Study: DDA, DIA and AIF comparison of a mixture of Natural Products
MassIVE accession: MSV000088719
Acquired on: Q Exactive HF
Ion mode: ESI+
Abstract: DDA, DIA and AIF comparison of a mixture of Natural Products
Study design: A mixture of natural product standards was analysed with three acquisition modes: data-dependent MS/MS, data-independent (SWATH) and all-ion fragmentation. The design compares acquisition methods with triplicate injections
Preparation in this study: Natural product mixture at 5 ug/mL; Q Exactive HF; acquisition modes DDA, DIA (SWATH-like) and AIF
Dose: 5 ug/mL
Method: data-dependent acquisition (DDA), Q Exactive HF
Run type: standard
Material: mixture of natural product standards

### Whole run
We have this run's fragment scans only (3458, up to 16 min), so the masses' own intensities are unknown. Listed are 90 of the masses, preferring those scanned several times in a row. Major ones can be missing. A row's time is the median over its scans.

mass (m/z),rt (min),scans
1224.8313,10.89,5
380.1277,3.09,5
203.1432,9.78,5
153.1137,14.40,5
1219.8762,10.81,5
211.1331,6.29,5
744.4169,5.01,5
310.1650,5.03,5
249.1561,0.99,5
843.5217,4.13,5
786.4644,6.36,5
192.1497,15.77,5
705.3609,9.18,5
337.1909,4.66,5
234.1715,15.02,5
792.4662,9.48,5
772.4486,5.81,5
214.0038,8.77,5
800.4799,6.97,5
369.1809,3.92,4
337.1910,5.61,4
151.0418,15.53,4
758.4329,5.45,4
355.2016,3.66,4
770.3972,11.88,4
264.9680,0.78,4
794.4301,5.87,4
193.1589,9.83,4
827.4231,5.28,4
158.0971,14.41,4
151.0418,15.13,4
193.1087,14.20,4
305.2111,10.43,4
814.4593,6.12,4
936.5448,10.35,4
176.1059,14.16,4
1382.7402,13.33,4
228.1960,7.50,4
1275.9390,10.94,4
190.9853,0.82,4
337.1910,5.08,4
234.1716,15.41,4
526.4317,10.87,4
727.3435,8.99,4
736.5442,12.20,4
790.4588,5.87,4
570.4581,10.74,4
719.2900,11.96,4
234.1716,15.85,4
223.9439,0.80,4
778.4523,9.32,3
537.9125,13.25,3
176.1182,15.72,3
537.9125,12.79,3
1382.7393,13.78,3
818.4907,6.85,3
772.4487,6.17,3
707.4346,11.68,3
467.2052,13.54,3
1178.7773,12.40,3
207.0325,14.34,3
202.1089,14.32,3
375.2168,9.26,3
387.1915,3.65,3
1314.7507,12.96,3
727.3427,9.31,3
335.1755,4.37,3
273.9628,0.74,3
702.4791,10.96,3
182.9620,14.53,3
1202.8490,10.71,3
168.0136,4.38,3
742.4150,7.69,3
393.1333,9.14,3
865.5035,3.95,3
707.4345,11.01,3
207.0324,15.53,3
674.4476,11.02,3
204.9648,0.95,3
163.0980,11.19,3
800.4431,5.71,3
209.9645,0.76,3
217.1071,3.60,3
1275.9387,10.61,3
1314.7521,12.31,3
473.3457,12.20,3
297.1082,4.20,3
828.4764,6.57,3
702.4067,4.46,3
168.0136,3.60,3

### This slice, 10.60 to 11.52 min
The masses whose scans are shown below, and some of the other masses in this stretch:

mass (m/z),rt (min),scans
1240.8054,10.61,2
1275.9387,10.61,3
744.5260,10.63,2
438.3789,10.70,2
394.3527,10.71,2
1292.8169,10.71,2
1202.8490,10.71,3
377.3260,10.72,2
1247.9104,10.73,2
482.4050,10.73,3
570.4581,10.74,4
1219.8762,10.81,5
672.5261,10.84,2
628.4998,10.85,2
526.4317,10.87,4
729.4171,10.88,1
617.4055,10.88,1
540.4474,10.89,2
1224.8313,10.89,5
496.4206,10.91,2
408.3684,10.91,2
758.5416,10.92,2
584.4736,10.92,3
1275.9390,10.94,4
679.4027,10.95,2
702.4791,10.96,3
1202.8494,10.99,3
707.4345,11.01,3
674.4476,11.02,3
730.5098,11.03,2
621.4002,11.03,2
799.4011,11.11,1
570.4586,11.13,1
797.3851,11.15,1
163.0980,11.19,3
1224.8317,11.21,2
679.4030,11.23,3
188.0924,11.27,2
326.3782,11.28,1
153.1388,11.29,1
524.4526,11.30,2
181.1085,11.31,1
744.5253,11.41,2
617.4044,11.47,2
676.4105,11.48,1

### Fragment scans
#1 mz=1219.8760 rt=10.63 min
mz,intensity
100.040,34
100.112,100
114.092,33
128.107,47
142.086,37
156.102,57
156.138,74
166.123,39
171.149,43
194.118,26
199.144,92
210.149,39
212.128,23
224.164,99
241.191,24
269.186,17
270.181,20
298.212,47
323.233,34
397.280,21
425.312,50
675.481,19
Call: Likely formula C62H111N11O12 ([M+NH4]+, ion C62H115N12O12+). Estimated probability 1.00. Class: Peptidomimetics.
Fragment ions: 298.212: C15H28N3O3+; 270.181: C13H24N3O3+; 269.186: C14H25N2O3+; 241.191: C13H25N2O2+; 224.164: C13H22NO2+; 212.128: C11H18NO3+; 210.149: C12H20NO2+; 199.144: C10H19N2O2+; 194.118: C11H16NO2+; 171.149: C9H19N2O+; 166.123: C10H16NO+; 156.138: C9H18NO+; 156.102: C8H14NO2+; 142.086: C7H12NO2+; 128.107: C7H14NO+; 114.092: C6H12NO+; 100.112: C6H14N+; 100.040: C4H6NO2+

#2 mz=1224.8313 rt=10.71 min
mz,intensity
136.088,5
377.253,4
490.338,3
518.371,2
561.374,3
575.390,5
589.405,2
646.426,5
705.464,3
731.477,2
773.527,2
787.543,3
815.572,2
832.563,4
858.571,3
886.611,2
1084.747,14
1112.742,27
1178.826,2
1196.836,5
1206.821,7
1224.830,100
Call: Elutes with scan 1, and the two masses fit one molecule, C62H111N11O12, as [M+NH4]+ there and [M+Na]+ here. That would make the ion C62H111N11NaO12+.
Fragment ions: 1224.830: precursor; 1206.821: C62H109N11NaO11+ (H2O lost); 1196.836: C61H111N11NaO11+ (CO lost); 1178.826: C61H109N11NaO10+ (CH2O2 lost); 1112.742: C55H99N11NaO11+ (C7H12O lost); 136.088: C7H10N3+

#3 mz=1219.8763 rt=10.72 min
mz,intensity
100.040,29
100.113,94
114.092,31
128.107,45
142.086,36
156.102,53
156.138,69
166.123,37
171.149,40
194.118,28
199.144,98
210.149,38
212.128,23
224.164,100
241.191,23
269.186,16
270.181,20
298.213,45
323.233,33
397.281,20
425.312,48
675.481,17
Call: Likely formula C62H111N11O12 ([M+NH4]+, ion C62H115N12O12+). Estimated probability 1.00.
Fragment ions: 323.233: C18H31N2O3+; 298.213: C15H28N3O3+; 270.181: C13H24N3O3+; 269.186: C14H25N2O3+; 241.191: C13H25N2O2+; 224.164: C13H22NO2+; 212.128: C11H18NO3+; 210.149: C12H20NO2+; 199.144: C10H19N2O2+; 194.118: C11H16NO2+; 171.149: C9H19N2O+; 166.123: C10H16NO+; 156.138: C9H18NO+; 156.102: C8H14NO2+; 142.086: C7H12NO2+; 128.107: C7H14NO+; 114.092: C6H12NO+; 100.113: C6H14N+; 100.040: C4H6NO2+

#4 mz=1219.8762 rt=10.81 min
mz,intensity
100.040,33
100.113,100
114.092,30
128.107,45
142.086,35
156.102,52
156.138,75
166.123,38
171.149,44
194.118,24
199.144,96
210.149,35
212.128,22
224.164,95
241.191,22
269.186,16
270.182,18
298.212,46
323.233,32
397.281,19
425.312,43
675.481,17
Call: Likely formula C62H111N11O12 ([M+NH4]+, ion C62H115N12O12+). Estimated probability 1.00.
Fragment ions: 323.233: C18H31N2O3+; 298.212: C15H28N3O3+; 270.182: C13H24N3O3+; 269.186: C14H25N2O3+; 241.191: C13H25N2O2+; 224.164: C13H22NO2+; 212.128: C11H18NO3+; 210.149: C12H20NO2+; 199.144: C10H19N2O2+; 194.118: C11H16NO2+; 171.149: C9H19N2O+; 166.123: C10H16NO+; 156.138: C9H18NO+; 156.102: C8H14NO2+; 142.086: C7H12NO2+; 128.107: C7H14NO+; 114.092: C6H12NO+; 100.113: C6H14N+; 100.040: C4H6NO2+

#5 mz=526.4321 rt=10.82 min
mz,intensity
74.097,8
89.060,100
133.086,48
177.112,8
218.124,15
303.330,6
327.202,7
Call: Likely formula C27H56O8 ([M+NH4]+, ion C27H60NO8+). Estimated probability 0.95. Class: Organooxygen compounds.
Fragment ions: 327.202: C14H31O8+ (C13H29N lost)
Ranked candidates for C27H56O8 [M+NH4]+: 19% CCCCCCCCCCCCCOCCOCCOCCOCCOCCOCCOCCO; 10% CCCCCCCCCCCC(C)OCCOCCOCCOCCOCCOCCOCCO (in silico); 71% not listed

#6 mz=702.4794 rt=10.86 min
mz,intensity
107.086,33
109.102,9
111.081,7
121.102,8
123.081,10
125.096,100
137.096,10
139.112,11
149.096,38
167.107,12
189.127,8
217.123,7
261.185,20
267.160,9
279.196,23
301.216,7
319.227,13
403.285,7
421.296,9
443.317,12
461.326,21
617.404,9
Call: Likely formula C37H64O11 ([M+NH4]+, ion C37H68NO11+). Estimated probability 1.00. Class: Fatty Acyls.
Fragment ions: 617.404: C36H57O8+; 421.296: C25H41O5+; 319.227: C20H31O3+; 301.216: C20H29O2+; 279.196: C17H27O3+; 267.160: C15H23O4+; 261.185: C17H25O2+; 217.123: C14H17O2+; 189.127: C13H17O+; 167.107: C10H15O2+; 149.096: C10H13O+; 139.112: C9H15O+; 137.096: C9H13O+; 125.096: C8H13O+; 123.081: C8H11O+; 121.102: C9H13+; 111.081: C7H11O+; 109.102: C8H13+; 107.086: C8H11+
Ranked candidates for C37H64O11 [M+NH4]+: 12% CCC1(C2OC(C3OC(O)(CO)C(C)CC3C)CC2C)CCC(C2(C)CCC3(CC(O)C(C)C(C(C)C(OC)C(C)C(=O)OC)O3)O2)O1; 4% CCC1(C2OC(C3OC(CO)(OC)C(C)CC3C)CC2C)CCC(C2(C)CCC3(CC(O)C(C)C(C(C)C(OC)C(C)C(=O)O)O3)O2)O1; 3% CCC1(C2CCC(CC)(C3OC(C4OC(O)(CO)C(C)CC4C)CC3C)O2)CCC2(CC(O)C(C)C(C(C)C(OC)C(C)C(=O)O)O2)O1; 81% not listed

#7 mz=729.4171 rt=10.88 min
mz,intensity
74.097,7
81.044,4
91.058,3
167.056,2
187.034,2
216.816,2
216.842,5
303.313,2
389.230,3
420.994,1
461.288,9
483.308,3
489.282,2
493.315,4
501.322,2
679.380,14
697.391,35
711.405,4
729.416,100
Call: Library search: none. No confident formula. Precursor loses CH4O to 697.391. By mass alone: 74.097 C4H12N+.

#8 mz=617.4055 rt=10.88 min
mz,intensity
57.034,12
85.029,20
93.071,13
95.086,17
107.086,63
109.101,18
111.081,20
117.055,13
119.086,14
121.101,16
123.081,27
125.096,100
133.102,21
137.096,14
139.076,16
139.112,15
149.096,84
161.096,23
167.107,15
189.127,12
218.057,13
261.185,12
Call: Best ion formula, uncertain: C36H57O8+. Estimated probability 0.58.
Fragment ions: 261.185: C17H25O2+; 218.057: C12H10O4+•; 189.127: C13H17O+; 167.107: C10H15O2+; 161.096: C11H13O+; 149.096: C10H13O+; 139.112: C9H15O+; 139.076: C8H11O2+; 137.096: C9H13O+; 133.102: C10H13+; 125.096: C8H13O+; 123.081: C8H11O+; 121.101: C9H13+; 119.086: C9H11+; 117.055: C5H9O3+; 111.081: C7H11O+; 109.101: C8H13+; 107.086: C8H11+; 95.086: C7H11+; 93.071: C7H9+; 85.029: C4H5O2+; 57.034: C3H5O+

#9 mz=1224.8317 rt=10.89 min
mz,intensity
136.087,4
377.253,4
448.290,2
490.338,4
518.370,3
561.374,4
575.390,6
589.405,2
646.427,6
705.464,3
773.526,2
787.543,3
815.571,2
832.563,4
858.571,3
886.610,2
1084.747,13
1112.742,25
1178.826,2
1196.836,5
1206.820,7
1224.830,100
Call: This mass peaks at the same time as that of scan 1, and the two masses fit one molecule, C62H111N11O12, as [M+NH4]+ there and [M+Na]+ here. That would make the ion C62H111N11NaO12+.
Fragment ions: 1224.830: precursor; 1206.820: C62H109N11NaO11+ (H2O lost); 1196.836: C61H111N11NaO11+ (CO lost); 1178.826: C61H109N11NaO10+ (CH2O2 lost); 1112.742: C55H99N11NaO11+ (C7H12O lost); 1084.747: C54H99N11NaO10+ (C8H12O2 lost); 136.087: C7H10N3+

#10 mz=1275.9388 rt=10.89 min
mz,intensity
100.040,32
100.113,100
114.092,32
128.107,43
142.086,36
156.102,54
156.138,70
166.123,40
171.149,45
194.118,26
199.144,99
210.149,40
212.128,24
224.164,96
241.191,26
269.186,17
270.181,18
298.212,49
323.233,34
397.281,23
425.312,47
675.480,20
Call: The ion is C66H123N12O12+. Estimated probability 0.91.
Fragment ions: 323.233: C18H31N2O3+; 298.212: C15H28N3O3+; 270.181: C13H24N3O3+; 269.186: C14H25N2O3+; 241.191: C13H25N2O2+; 224.164: C13H22NO2+; 212.128: C11H18NO3+; 210.149: C12H20NO2+; 199.144: C10H19N2O2+; 194.118: C11H16NO2+; 171.149: C9H19N2O+; 166.123: C10H16NO+; 156.138: C9H18NO+; 156.102: C8H14NO2+; 142.086: C7H12NO2+; 128.107: C7H14NO+; 114.092: C6H12NO+; 100.113: C6H14N+; 100.040: C4H6NO2+

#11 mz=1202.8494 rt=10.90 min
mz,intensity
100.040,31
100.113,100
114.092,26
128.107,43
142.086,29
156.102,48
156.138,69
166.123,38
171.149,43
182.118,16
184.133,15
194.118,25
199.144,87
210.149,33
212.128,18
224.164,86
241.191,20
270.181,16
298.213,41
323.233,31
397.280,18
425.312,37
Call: Likely formula C62H111N11O12 ([M+H]+, ion C62H112N11O12+). Estimated probability 1.00.
Fragment ions: 323.233: C18H31N2O3+; 298.213: C15H28N3O3+; 270.181: C13H24N3O3+; 241.191: C13H25N2O2+; 224.164: C13H22NO2+; 212.128: C11H18NO3+; 210.149: C12H20NO2+; 199.144: C10H19N2O2+; 194.118: C11H16NO2+; 184.133: C10H18NO2+; 182.118: C10H16NO2+; 171.149: C9H19N2O+; 166.123: C10H16NO+; 156.138: C9H18NO+; 156.102: C8H14NO2+; 142.086: C7H12NO2+; 128.107: C7H14NO+; 114.092: C6H12NO+; 100.113: C6H14N+; 100.040: C4H6NO2+

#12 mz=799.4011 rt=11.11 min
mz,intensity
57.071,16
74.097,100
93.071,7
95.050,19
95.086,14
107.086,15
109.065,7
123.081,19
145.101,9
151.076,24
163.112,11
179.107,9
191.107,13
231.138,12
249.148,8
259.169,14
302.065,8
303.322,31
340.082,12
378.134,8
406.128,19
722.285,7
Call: Best ion formula, uncertain: C42H59N2O13+. Estimated probability 0.61.
Fragment ions: 406.128: C23H20NO6+; 378.134: C22H20NO5+; 340.082: C18H14NO6+; 259.169: C17H23O2+; 231.138: C15H19O2+; 191.107: C12H15O2+; 179.107: C11H15O2+; 163.112: C11H15O+; 151.076: C9H11O2+; 145.101: C11H13+; 123.081: C8H11O+; 109.065: C7H9O+; 107.086: C8H11+; 95.086: C7H11+; 95.050: C6H7O+; 93.071: C7H9+; 74.097: C4H12N+; 57.071: C4H9+

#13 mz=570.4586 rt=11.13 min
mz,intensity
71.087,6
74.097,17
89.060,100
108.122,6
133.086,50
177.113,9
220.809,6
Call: Likely formula C29H60O9 ([M+NH4]+, ion C29H64NO9+). Estimated probability 0.70. Class: Organooxygen compounds.
Fragment ions: 177.113: C8H17O4+; 133.086: C6H13O3+; 89.060: C4H9O2+; 71.087: C5H11+
Ranked candidates for C29H60O9 [M+NH4]+: 19% CCCCCCCCCCCCCOCCOCCOCCOCCOCCOCCOCCOCCO; 81% not listed

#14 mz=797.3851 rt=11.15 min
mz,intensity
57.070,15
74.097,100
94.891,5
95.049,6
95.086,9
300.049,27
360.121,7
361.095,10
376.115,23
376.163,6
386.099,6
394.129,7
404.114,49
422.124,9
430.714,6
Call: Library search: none. No confident formula. By mass alone: 95.086 C7H11+, 95.049 C6H7O+, 74.097 C4H12N+, 57.070 C4H9+.

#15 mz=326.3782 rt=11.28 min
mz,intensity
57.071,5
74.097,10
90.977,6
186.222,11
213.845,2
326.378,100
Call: Likely Didecyl-dimethylammonium, CCCCCCCCCC[N+](C)(C)CCCCCCCCCC or a close isomer (C22H48N, [M]+). Estimated probability 0.81.
Fragment ions: 326.378: precursor; 186.222: C12H28N+ (C10H20 lost); 74.097: C4H12N+; 57.071: C4H9+
Ranked candidates for C22H48N [M]+: 48% Didecyl-dimethylammonium, CCCCCCCCCC[N+](C)(C)CCCCCCCCCC; 52% not listed

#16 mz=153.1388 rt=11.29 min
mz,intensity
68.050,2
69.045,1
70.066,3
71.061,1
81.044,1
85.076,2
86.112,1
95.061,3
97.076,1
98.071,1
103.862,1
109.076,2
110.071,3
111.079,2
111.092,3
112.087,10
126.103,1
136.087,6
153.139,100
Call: The ion is C9H17N2+.

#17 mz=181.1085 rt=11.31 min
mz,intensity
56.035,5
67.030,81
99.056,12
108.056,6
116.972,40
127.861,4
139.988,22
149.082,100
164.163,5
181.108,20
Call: Best ion formula, uncertain: C8H13N4O+. Estimated probability 0.81.
Fragment ions: 181.108: precursor; 149.082: C7H9N4+ (CH4O lost); 108.056: C5H6N3+ (C3H7NO lost); 99.056: C4H7N2O+ (C4H6N2 lost); 67.030: C3H3N2+ (C5H10N2O lost)

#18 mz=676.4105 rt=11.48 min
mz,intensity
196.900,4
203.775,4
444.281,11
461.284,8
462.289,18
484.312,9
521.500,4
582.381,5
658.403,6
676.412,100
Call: Best ion formula, uncertain: C39H60NNaO5P+. Estimated probability 0.65.
Fragment ions: 676.412: precursor; 582.381: C34H56NaO4P+•; 462.289: C25H44NaO4P+•

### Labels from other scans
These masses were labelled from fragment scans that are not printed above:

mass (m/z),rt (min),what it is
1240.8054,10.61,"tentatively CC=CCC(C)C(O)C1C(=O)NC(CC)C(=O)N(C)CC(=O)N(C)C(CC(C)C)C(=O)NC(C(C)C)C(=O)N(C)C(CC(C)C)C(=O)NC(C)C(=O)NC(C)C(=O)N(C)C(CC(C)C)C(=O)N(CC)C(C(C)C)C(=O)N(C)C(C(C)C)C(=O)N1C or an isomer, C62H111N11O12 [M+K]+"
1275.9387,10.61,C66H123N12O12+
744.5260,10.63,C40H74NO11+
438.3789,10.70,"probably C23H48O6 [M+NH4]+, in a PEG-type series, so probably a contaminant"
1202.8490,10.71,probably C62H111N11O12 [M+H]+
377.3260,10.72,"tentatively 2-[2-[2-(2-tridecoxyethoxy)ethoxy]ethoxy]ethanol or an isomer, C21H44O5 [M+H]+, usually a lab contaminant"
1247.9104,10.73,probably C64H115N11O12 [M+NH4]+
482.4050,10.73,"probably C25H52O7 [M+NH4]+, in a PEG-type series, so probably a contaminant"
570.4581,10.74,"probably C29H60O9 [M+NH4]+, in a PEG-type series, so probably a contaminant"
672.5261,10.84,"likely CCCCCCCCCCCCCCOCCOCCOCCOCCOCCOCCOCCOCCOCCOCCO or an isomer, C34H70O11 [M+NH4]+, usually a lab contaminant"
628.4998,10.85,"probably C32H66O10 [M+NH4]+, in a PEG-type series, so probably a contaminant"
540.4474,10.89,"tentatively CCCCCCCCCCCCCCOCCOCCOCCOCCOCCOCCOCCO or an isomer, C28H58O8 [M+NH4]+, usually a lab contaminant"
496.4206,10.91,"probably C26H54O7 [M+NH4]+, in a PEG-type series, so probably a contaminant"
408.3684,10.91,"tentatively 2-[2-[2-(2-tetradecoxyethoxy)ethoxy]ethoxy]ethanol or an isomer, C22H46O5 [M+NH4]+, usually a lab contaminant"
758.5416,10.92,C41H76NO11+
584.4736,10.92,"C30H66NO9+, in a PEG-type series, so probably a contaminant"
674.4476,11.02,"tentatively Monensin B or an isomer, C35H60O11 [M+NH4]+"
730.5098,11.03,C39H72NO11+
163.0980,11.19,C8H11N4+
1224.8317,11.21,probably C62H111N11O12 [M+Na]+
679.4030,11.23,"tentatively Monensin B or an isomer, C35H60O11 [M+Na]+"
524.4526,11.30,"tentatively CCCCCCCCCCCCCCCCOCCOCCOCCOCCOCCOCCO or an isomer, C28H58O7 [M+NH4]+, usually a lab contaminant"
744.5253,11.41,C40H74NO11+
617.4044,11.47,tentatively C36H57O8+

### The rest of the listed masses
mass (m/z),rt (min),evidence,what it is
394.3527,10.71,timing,"probably [M+NH4]+ of the molecule that gives 377.3260 (C21H44O5), usually a lab contaminant"
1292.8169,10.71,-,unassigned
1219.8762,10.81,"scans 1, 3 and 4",probably C62H111N11O12 [M+NH4]+
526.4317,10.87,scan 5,"probably C27H56O8 [M+NH4]+, in a PEG-type series, so probably a contaminant"
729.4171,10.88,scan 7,unassigned
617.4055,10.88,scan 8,tentatively C36H57O8+
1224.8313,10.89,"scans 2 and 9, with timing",probably [M+Na]+ of the molecule that gives 1219.8762 (C62H111N11O12)
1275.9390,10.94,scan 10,C66H123N12O12+
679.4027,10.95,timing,probably [M+Na]+ of the molecule that gives 674.4476 (tentatively Monensin B or an isomer)
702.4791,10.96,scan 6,probably C37H64O11 [M+NH4]+
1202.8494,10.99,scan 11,probably C62H111N11O12 [M+H]+
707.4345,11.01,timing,probably [M+Na]+ of the molecule that gives 702.4791 (C37H64O11)
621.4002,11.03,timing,probably [M+H-2H2O]+ of the molecule that gives 674.4476 (tentatively Monensin B or an isomer)
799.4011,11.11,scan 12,tentatively C42H59N2O13+
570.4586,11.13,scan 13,"probably C29H60O9 [M+NH4]+, in a PEG-type series, so probably a contaminant"
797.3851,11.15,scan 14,unassigned
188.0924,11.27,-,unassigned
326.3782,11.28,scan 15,"likely Didecyl-dimethylammonium or an isomer, C22H48N [M]+, usually a lab contaminant"
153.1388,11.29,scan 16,probably C9H17N2+
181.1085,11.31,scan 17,tentatively C8H13N4O+
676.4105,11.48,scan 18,tentatively C39H60NNaO5P+

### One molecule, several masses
- At 10.72 min, 2 masses probably come from one molecule, tentatively 2-[2-[2-(2-tridecoxyethoxy)ethoxy]ethoxy]ethanol or an isomer (C21H44O5), usually a lab contaminant: 377.3260 [M+H]+ and 394.3527 [M+NH4]+.
- At 10.81 min, 2 masses probably come from one molecule, C62H111N11O12: 1219.8762 [M+NH4]+ and 1224.8313 [M+Na]+.
- At 10.96 min, 2 masses probably come from one molecule, C37H64O11: 702.4791 [M+NH4]+ and 707.4345 [M+Na]+.
- At 11.02 min, 3 masses probably come from one molecule, tentatively Monensin B or an isomer (C35H60O11): 674.4476 [M+NH4]+, 679.4027 [M+Na]+ and 621.4002 [M+H-2H2O]+.